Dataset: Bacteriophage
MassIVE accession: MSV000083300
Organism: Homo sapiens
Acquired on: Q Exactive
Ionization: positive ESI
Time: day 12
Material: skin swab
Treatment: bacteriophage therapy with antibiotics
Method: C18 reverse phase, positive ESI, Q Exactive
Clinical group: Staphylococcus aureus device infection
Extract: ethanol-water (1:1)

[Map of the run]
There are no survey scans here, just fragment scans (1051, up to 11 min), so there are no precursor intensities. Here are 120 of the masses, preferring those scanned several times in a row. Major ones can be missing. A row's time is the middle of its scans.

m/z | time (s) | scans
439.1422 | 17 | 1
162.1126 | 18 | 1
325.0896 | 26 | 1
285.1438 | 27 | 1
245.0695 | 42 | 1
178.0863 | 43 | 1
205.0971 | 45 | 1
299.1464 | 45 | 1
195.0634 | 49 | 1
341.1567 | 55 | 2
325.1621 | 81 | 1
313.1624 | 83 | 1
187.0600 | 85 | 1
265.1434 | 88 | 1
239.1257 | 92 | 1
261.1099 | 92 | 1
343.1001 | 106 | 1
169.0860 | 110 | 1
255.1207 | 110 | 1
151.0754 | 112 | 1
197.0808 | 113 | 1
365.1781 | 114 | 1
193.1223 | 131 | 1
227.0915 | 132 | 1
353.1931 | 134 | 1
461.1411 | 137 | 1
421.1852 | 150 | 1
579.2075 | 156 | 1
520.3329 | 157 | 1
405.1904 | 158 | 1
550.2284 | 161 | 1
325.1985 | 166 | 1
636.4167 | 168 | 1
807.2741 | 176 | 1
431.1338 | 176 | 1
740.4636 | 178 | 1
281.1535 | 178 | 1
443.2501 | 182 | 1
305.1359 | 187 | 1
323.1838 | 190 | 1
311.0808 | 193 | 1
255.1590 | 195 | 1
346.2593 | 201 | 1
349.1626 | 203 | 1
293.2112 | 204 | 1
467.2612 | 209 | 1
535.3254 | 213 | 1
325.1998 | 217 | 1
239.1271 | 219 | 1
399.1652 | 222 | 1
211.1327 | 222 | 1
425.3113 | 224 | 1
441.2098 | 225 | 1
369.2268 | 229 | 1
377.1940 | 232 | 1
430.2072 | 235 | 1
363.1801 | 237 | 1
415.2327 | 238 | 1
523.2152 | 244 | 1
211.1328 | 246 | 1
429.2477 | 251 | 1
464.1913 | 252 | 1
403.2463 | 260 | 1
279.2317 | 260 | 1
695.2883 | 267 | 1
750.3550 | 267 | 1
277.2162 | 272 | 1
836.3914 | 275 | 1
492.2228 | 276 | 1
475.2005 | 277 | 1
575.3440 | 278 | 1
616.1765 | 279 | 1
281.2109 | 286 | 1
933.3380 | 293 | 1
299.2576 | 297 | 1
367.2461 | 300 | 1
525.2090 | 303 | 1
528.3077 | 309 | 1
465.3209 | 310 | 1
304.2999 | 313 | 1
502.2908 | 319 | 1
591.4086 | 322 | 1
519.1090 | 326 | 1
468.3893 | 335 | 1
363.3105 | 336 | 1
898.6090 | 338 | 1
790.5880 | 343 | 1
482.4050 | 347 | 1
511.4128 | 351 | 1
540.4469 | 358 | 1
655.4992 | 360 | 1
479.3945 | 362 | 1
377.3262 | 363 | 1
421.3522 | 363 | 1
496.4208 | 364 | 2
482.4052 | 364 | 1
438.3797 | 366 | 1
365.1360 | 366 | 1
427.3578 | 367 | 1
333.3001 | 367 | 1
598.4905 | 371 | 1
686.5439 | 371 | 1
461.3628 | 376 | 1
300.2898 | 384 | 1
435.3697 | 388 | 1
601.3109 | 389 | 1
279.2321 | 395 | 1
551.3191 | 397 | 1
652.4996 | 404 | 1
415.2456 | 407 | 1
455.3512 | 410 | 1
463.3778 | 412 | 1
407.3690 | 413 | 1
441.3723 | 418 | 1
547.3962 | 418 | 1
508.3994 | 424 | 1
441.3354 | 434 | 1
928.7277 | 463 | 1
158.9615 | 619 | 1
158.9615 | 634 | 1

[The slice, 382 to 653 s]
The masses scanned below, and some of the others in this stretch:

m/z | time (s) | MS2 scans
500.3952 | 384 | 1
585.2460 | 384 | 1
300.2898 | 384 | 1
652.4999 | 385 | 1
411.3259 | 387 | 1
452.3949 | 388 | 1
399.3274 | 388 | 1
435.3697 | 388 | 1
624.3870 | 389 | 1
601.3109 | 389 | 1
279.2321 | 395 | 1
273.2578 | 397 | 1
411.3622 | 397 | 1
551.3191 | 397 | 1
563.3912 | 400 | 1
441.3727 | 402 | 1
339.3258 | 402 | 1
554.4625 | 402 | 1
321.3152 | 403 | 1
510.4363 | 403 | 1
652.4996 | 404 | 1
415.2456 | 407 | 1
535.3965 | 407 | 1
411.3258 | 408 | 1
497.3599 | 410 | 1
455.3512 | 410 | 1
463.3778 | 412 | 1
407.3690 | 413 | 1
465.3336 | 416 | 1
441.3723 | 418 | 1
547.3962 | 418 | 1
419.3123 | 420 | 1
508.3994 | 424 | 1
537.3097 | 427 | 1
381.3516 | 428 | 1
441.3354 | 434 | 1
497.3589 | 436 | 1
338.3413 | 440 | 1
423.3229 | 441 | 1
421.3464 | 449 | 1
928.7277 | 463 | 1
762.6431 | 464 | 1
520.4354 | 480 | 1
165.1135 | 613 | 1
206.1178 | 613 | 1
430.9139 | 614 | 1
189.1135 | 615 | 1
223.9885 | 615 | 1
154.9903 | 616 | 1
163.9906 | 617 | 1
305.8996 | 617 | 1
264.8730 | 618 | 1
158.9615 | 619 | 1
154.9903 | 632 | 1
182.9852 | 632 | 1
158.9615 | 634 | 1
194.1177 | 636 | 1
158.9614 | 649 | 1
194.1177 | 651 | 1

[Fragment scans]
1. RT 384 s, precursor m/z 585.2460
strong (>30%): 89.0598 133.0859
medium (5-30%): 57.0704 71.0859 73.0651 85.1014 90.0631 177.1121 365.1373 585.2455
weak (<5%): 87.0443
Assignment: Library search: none. Candidate ion formulas, none certain: C33H38NaO8+, score 0.20; C35H37O8+, score 0.08. By mass alone: 133.0859 C6H13O3+, 89.0598 C4H9O2+, 85.1014 C6H13+, 73.0651 C4H9O+, 71.0859 C5H11+, 57.0704 C4H9+. Often a marker: 133.0859 (polyethylene glycol unit), 89.0598 (polyethylene glycol unit); isomers are possible.

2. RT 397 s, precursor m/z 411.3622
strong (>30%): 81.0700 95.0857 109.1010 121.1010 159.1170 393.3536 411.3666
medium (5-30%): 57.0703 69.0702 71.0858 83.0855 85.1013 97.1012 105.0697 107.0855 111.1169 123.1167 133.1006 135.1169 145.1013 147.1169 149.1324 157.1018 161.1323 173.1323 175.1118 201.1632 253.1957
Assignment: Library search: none. Formula: undetermined. By mass alone: 173.1323 C13H17+, 161.1323 C12H17+, 159.1170 C12H15+, 157.1018 C12H13+, 149.1324 C11H17+, 147.1169 C11H15+, 145.1013 C11H13+, 135.1169 C10H15+, 123.1167 C9H15+, 121.1010 C9H13+, 111.1169 C8H15+, 109.1010 C8H13+, 107.0855 C8H11+, 105.0697 C8H9+, 97.1012 C7H13+, 95.0857 C7H11+, 85.1013 C6H13+, 83.0855 C6H11+, 81.0700 C6H9+, 71.0858 C5H11+, 69.0702 C5H9+, 57.0703 C4H9+.

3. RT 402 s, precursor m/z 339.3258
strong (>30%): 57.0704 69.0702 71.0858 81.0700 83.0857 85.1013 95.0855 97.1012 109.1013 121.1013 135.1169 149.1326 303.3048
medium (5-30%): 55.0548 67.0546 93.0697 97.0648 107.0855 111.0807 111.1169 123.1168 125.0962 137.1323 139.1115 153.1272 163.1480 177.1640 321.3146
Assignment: C22H43O2+; most likely C22H44O3 as [M+H-H2O]+. No structure assigned. Confidence 0.83. Likely class: Fatty Acyls.
Fragment ions:
- m/z 55.0548 C4H7+
- m/z 57.0704 C4H9+
- m/z 67.0546 C5H7+
- m/z 69.0702 C5H9+
- m/z 71.0858 C5H11+
- m/z 81.0700 C6H9+
- m/z 83.0857 C6H11+
- m/z 85.1013 C6H13+
- m/z 93.0697 C7H9+
- m/z 95.0855 C7H11+
- m/z 97.0648 C6H9O+
- m/z 97.1012 C7H13+
- m/z 107.0855 C8H11+
- m/z 109.1013 C8H13+
- m/z 111.0807 C7H11O+
- m/z 111.1169 C8H15+
- m/z 121.1013 C9H13+
- m/z 123.1168 C9H15+
- m/z 125.0962 C8H13O+
- m/z 135.1169 C10H15+
- m/z 137.1323 C10H17+
- m/z 139.1115 C9H15O+
- m/z 149.1326 C11H17+
- m/z 153.1272 C10H17O+
- m/z 163.1480 C12H19+
- m/z 177.1640 C13H21+
- m/z 303.3048 C22H39+
- m/z 321.3146 C22H41O+

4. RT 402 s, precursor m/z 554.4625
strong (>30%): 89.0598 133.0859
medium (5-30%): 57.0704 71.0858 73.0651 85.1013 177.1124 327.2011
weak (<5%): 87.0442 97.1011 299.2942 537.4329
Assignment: Tentatively CCCCCCCCCCCCCCCOCCOCCOCCOCCOCCOCCOCCO or a related isomer (C29H60O8, [M+NH4]+). Confidence 0.65.
Fragment ions:
- m/z 57.0704 C4H9+
- m/z 71.0858 C5H11+
- m/z 73.0651 C4H9O+
- m/z 85.1013 C6H13+
- m/z 87.0442 C4H7O2+
- m/z 97.1011 C7H13+
- m/z 299.2942 C19H39O2+
- m/z 327.2011 C14H31O8+

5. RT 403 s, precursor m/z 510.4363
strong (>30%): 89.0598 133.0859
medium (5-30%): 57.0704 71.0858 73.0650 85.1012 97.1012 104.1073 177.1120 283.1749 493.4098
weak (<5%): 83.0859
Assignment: Tentatively CCCCCCCCCCCCCCCOCCOCCOCCOCCOCCOCCO or a related isomer (C27H56O7, [M+NH4]+). Confidence 0.52.
Fragment ions:
- m/z 57.0704 C4H9+
- m/z 71.0858 C5H11+
- m/z 73.0650 C4H9O+
- m/z 83.0859 C6H11+
- m/z 85.1012 C6H13+
- m/z 97.1012 C7H13+
- m/z 283.1749 C12H27O7+
- m/z 493.4098 C27H57O7+
Candidates for C27H56O7 [M+NH4]+, with the chance of each:
- CCCCCCCCCCCCCCCOCCOCCOCCOCCOCCOCCO (34%)
- not listed (66%)

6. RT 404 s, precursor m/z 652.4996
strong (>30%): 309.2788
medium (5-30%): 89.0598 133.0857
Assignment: Tentatively CCCCCCCCC=CCCCCCCCC(=O)OCCOCCOCCOCCOCCOCCOCCOCCO or a related isomer (C34H66O10, [M+NH4]+). Confidence 0.59.
Fragment ions:
- m/z 309.2788 C20H37O2+

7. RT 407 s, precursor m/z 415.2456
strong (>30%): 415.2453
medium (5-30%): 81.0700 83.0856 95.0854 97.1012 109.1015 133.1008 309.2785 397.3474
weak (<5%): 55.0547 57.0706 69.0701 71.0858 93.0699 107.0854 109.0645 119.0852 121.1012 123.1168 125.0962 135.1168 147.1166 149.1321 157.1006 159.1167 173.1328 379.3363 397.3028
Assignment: Tentative composition C23H36NaO5+. Confidence 0.59.
Fragment ions:
- m/z 55.0547 C4H7+
- m/z 57.0706 C4H9+
- m/z 69.0701 C5H9+
- m/z 71.0858 C5H11+
- m/z 81.0700 C6H9+
- m/z 83.0856 C6H11+
- m/z 93.0699 C7H9+
- m/z 95.0854 C7H11+
- m/z 97.1012 C7H13+
- m/z 107.0854 C8H11+
- m/z 109.0645 C7H9O+
- m/z 109.1015 C8H13+
- m/z 119.0852 C9H11+
- m/z 121.1012 C9H13+
- m/z 123.1168 C9H15+
- m/z 125.0962 C8H13O+
- m/z 133.1008 C10H13+
- m/z 135.1168 C10H15+
- m/z 147.1166 C11H15+
- m/z 149.1321 C11H17+
- m/z 157.1006 C12H13+
- m/z 159.1167 C12H15+
- m/z 173.1328 C13H17+
- m/z 415.2453 C23H36NaO5+ (precursor)

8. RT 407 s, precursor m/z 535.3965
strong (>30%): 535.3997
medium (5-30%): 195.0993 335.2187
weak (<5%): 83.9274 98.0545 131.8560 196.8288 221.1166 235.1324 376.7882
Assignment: C30H56NaO6+; most likely C30H56O6 as [M+Na]+. No structure assigned. Confidence 0.75.
Fragment ions:
- m/z 195.0993 C9H16NaO3+
- m/z 221.1166 C13H17O3+
- m/z 235.1324 C14H19O3+
- m/z 335.2187 C18H32NaO4+
- m/z 535.3997 C30H56NaO6+ (precursor)

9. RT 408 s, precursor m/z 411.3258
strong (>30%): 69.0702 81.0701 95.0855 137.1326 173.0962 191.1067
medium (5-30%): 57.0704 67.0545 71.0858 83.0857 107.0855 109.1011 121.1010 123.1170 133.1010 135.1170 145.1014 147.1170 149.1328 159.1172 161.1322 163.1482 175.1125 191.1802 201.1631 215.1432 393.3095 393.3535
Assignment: C28H43O2+; most likely C28H42O2 as [M+H]+. No structure assigned. Confidence 0.82.
Fragment ions:
- m/z 57.0704 C4H9+
- m/z 67.0545 C5H7+
- m/z 69.0702 C5H9+
- m/z 71.0858 C5H11+
- m/z 81.0701 C6H9+
- m/z 83.0857 C6H11+
- m/z 95.0855 C7H11+
- m/z 107.0855 C8H11+
- m/z 109.1011 C8H13+
- m/z 121.1010 C9H13+
- m/z 123.1170 C9H15+
- m/z 133.1010 C10H13+
- m/z 135.1170 C10H15+
- m/z 137.1326 C10H17+
- m/z 145.1014 C11H13+
- m/z 147.1170 C11H15+
- m/z 149.1328 C11H17+
- m/z 159.1172 C12H15+
- m/z 161.1322 C12H17+
- m/z 163.1482 C12H19+
- m/z 173.0962 C12H13O+
- m/z 175.1125 C12H15O+
- m/z 191.1067 C12H15O2+
- m/z 191.1802 C14H23+
- m/z 201.1631 C15H21+
- m/z 215.1432 C15H19O+
Candidates, with the chance of each:
- C=C(CCC(C)C1CCC2C3=C(CCC21C)C1(C)CCC(O)CC1=CC3=O)C(C)C as [M+H]+ (in silico) (12%)
- Ergosterol peroxide, CC(C)C(C)C=CC(C)C1CCC2C1(C)CCC1C23C=CC2(CC(O)CCC12C)OO3 as [M+H-H2O]+ (3%)
- not listed (85%)

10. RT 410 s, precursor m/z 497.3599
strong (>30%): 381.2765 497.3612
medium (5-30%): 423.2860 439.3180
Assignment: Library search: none. Candidate ion formulas, none certain: C30H50NaO4+, score 0.39.

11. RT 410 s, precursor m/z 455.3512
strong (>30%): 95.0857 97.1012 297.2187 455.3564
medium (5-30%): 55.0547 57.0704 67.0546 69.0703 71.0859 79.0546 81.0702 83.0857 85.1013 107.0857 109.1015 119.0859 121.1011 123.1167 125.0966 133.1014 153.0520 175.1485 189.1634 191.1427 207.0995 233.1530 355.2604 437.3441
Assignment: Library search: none. Formula: undetermined. By mass alone: 133.1014 C10H13+, 125.0966 C8H13O+, 123.1167 C9H15+, 121.1011 C9H13+, 119.0859 C9H11+, 109.1015 C8H13+, 107.0857 C8H11+, 97.1012 C7H13+, 95.0857 C7H11+, 85.1013 C6H13+, 83.0857 C6H11+, 81.0702 C6H9+, 79.0546 C6H7+, 71.0859 C5H11+, 69.0703 C5H9+, 67.0546 C5H7+, 57.0704 C4H9+, 55.0547 C4H7+.

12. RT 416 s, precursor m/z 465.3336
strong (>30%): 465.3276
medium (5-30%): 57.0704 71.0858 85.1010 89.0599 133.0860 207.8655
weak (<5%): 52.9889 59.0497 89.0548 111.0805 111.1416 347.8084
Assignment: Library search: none. Candidate ion formulas, none certain: C24H50O6P+, score 0.65. The first would be C24H49O6P as [M+H]+. Under C24H50O6P+: fragments: 111.0805 C7H11O+, 85.1010 C6H13+, 71.0858 C5H11+, 59.0497 C3H7O+, 57.0704 C4H9+.

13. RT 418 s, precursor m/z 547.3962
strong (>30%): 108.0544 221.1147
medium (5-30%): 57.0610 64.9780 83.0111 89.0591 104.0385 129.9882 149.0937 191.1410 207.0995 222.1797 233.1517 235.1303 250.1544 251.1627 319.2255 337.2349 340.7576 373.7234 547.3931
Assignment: Tentative composition C31H56NaO6+. This ion alone may not settle the call. Confidence 0.72.
Fragment ions:
- m/z 83.0111 C2H4NaO2+
- m/z 149.0937 C8H14NaO+
- m/z 191.1410 C11H20NaO+
- m/z 207.0995 C10H16NaO3+
- m/z 221.1147 C11H18NaO3+
- m/z 233.1517 C13H22NaO2+
- m/z 235.1303 C12H20NaO3+
- m/z 251.1627 C13H24NaO3+
- m/z 319.2255 C18H32NaO3+
- m/z 337.2349 C18H34NaO4+
- m/z 547.3931 C31H56NaO6+ (precursor)

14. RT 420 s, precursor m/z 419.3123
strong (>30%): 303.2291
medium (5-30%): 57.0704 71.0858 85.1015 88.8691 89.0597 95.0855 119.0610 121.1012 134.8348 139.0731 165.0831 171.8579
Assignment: C24H44NaO4+; most likely C24H44O4 as [M+Na]+. No structure assigned. Confidence 0.92.
Fragment ions:
- m/z 57.0704 C4H9+
- m/z 71.0858 C5H11+
- m/z 85.1015 C6H13+
- m/z 95.0855 C7H11+
- m/z 121.1012 C9H13+
- m/z 139.0731 C6H12NaO2+
- m/z 303.2291 C18H32NaO2+

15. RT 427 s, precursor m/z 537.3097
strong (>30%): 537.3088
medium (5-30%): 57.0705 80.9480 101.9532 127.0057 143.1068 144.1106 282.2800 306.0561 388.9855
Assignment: Tentative composition C31H47NaO4P+. This ion alone may not settle the call.

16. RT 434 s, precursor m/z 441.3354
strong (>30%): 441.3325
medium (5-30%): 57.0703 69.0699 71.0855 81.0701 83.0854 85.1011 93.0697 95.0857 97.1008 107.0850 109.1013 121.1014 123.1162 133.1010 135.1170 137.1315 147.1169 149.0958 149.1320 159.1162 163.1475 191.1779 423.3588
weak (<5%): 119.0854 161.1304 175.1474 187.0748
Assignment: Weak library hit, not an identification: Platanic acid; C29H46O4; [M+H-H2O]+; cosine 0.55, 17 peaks. Candidate ion formulas, none certain: C29H45O3+, score 0.40. By mass alone: 149.1320 C11H17+, 149.0958 C10H13O+, 147.1169 C11H15+, 135.1170 C10H15+, 133.1010 C10H13+, 121.1014 C9H13+, 119.0854 C9H11+, 109.1013 C8H13+, 107.0850 C8H11+, 97.1008 C7H13+, 95.0857 C7H11+, 93.0697 C7H9+, 85.1011 C6H13+, 83.0854 C6H11+, 81.0701 C6H9+, 71.0855 C5H11+, 69.0699 C5H9+, 57.0703 C4H9+.

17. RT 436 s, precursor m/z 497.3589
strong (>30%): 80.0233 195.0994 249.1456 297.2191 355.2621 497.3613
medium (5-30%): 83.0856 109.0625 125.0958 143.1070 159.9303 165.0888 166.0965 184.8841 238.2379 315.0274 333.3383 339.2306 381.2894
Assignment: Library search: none. Candidate ion formulas, none certain: C30H50NaO4+, score 0.16. By mass alone: 143.1070 C8H15O2+, 125.0958 C8H13O+, 83.0856 C6H11+.

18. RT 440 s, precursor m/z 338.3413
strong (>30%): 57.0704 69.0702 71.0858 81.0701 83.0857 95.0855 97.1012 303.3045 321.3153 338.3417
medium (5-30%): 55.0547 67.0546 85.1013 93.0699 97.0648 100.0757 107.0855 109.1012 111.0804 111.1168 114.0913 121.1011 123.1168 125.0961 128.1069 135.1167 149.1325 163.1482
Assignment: C22H44NO+; most likely C22H43NO as [M+H]+. No structure assigned. Confidence 0.96.
Fragment ions:
- m/z 55.0547 C4H7+
- m/z 57.0704 C4H9+
- m/z 67.0546 C5H7+
- m/z 69.0702 C5H9+
- m/z 71.0858 C5H11+
- m/z 81.0701 C6H9+
- m/z 83.0857 C6H11+
- m/z 85.1013 C6H13+
- m/z 93.0699 C7H9+
- m/z 95.0855 C7H11+
- m/z 97.0648 C6H9O+
- m/z 97.1012 C7H13+
- m/z 100.0757 C5H10NO+
- m/z 107.0855 C8H11+
- m/z 109.1012 C8H13+
- m/z 111.0804 C7H11O+
- m/z 111.1168 C8H15+
- m/z 114.0913 C6H12NO+
- m/z 121.1011 C9H13+
- m/z 123.1168 C9H15+
- m/z 125.0961 C8H13O+
- m/z 128.1069 C7H14NO+
- m/z 135.1167 C10H15+
- m/z 149.1325 C11H17+
- m/z 163.1482 C12H19+
- m/z 303.3045 C22H39+
- m/z 321.3153 C22H41O+
- m/z 338.3417 C22H44NO+ (precursor)

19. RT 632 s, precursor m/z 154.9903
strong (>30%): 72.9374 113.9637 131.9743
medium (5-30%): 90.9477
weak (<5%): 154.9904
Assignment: Reads as inorganic or metal-containing ion. Confidence 0.80.

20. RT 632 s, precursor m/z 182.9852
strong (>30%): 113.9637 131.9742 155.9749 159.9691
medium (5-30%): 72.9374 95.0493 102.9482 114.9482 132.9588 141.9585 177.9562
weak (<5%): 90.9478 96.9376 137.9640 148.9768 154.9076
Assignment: Reads as inorganic or metal-containing ion. Confidence 0.80.

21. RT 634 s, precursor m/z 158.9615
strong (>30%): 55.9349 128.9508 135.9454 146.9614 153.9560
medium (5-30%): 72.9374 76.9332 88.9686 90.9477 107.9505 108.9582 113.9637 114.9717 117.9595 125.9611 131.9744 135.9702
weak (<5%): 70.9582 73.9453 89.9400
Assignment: Reads as salt cluster ion. Confidence 0.80.

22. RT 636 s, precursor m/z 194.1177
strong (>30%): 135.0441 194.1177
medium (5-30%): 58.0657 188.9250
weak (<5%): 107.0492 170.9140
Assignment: Tentatively (4-carboxyphenyl)methyl-trimethylazanium, C[N+](C)(C)Cc1ccc(C(=O)O)cc1 (C11H16NO2, [M]+). Confidence 0.67. Likely class: Benzene and substituted derivatives.
Fragment ions:
- m/z 58.0657 C3H8N+
- m/z 107.0492 C7H7O+
- m/z 135.0441 C8H7O2+
- m/z 194.1177 C11H16NO2+ (precursor)
Candidates for C11H16NO2 [M]+, with the chance of each:
- (4-carboxyphenyl)methyl-trimethylazanium, C[N+](C)(C)Cc1ccc(C(=O)O)cc1 (67%)
- (3-carboxyphenyl)methyl-trimethylazanium, C[N+](C)(C)Cc1cccc(C(=O)O)c1 (3%)
- not listed (30%)

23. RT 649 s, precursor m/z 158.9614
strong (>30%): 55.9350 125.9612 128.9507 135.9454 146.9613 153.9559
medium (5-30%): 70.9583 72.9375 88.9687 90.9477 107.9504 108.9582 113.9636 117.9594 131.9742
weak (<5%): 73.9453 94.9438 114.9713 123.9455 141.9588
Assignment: Reads as salt cluster ion. Confidence 0.80.

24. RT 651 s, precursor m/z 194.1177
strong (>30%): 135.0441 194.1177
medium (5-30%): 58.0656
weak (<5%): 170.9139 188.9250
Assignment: Tentatively (4-carboxyphenyl)methyl-trimethylazanium, C[N+](C)(C)Cc1ccc(C(=O)O)cc1 (C11H16NO2, [M]+). Confidence 0.66.
Fragment ions:
- m/z 58.0656 C3H8N+
- m/z 135.0441 C8H7O2+
- m/z 194.1177 C11H16NO2+ (precursor)
Candidates for C11H16NO2 [M]+, with the chance of each:
- (4-carboxyphenyl)methyl-trimethylazanium, C[N+](C)(C)Cc1ccc(C(=O)O)cc1 (66%)
- (3-carboxyphenyl)methyl-trimethylazanium, C[N+](C)(C)Cc1cccc(C(=O)O)c1 (3%)
- not listed (31%)

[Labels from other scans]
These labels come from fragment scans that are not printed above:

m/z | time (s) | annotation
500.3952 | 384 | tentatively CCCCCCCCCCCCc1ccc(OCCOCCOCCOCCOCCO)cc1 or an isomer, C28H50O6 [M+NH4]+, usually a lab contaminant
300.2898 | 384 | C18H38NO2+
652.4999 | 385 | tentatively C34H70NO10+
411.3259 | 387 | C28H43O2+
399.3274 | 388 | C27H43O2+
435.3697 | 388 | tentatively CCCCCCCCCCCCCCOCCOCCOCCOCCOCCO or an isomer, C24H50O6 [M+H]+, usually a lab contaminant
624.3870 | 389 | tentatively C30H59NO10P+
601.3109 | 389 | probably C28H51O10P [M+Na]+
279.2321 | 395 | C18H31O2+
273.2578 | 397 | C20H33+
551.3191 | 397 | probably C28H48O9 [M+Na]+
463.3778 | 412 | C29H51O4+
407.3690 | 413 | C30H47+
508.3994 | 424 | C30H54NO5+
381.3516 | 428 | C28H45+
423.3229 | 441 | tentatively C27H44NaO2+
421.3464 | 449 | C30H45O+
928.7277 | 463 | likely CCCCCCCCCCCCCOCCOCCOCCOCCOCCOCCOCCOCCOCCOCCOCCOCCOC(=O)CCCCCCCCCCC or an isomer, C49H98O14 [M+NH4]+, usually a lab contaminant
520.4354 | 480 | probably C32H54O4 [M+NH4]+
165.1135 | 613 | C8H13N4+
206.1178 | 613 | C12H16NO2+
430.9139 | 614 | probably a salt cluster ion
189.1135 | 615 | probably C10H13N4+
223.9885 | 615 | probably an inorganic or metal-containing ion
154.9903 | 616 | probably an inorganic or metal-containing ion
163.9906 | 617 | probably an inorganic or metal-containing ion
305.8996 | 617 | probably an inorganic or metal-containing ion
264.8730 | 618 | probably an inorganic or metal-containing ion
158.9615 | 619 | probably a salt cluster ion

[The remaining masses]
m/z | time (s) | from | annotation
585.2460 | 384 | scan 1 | unknown
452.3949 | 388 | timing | probably [M+NH4]+ of the molecule that gives 435.3697 (tentatively CCCCCCCCCCCCCCOCCOCCOCCOCCOCCO or an isomer), usually a lab contaminant
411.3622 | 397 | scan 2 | unknown
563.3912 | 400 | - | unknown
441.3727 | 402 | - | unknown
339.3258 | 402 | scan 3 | probably C22H44O3 [M+H-H2O]+
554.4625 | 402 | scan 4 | tentatively CCCCCCCCCCCCCCCOCCOCCOCCOCCOCCOCCOCCO or an isomer, C29H60O8 [M+NH4]+, usually a lab contaminant
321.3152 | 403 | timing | probably [M+H-2H2O]+ of the molecule that gives 339.3258 (C22H44O3)
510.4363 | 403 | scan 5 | tentatively CCCCCCCCCCCCCCCOCCOCCOCCOCCOCCOCCO or an isomer, C27H56O7 [M+NH4]+, usually a lab contaminant
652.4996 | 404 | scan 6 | tentatively CCCCCCCCC=CCCCCCCCC(=O)OCCOCCOCCOCCOCCOCCOCCOCCO or an isomer, C34H66O10 [M+NH4]+, usually a lab contaminant
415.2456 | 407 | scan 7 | tentatively C23H36NaO5+
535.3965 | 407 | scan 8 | probably C30H56O6 [M+Na]+
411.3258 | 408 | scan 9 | probably C28H42O2 [M+H]+
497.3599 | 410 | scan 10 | unknown
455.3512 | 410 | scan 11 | unknown
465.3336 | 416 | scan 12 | unknown
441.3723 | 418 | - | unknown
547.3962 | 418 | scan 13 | tentatively C31H56NaO6+
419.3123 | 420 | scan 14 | probably C24H44O4 [M+Na]+
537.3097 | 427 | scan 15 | tentatively C31H47NaO4P+
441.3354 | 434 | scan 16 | unknown
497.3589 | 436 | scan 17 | unknown
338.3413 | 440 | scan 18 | probably C22H43NO [M+H]+
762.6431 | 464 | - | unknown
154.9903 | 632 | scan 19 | probably an inorganic or metal-containing ion
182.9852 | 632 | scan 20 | probably an inorganic or metal-containing ion
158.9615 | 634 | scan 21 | probably a salt cluster ion
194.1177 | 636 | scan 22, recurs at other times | tentatively (4-carboxyphenyl)methyl-trimethylazanium, C11H16NO2 [M]+, usually a lab contaminant (perhaps background, or a peak's tail)
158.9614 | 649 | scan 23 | probably a salt cluster ion
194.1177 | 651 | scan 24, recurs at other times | tentatively (4-carboxyphenyl)methyl-trimethylazanium, C11H16NO2 [M]+, usually a lab contaminant (perhaps background, or a peak's tail)

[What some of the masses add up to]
- At 388 s, 2 masses probably come from one molecule, tentatively CCCCCCCCCCCCCCOCCOCCOCCOCCOCCO or an isomer (C24H50O6), usually a lab contaminant: 435.3697 [M+H]+ and 452.3949 [M+NH4]+.
- At 402 s, 2 masses probably come from one molecule, C22H44O3: 339.3258 [M+H-H2O]+ and 321.3152 [M+H-2H2O]+.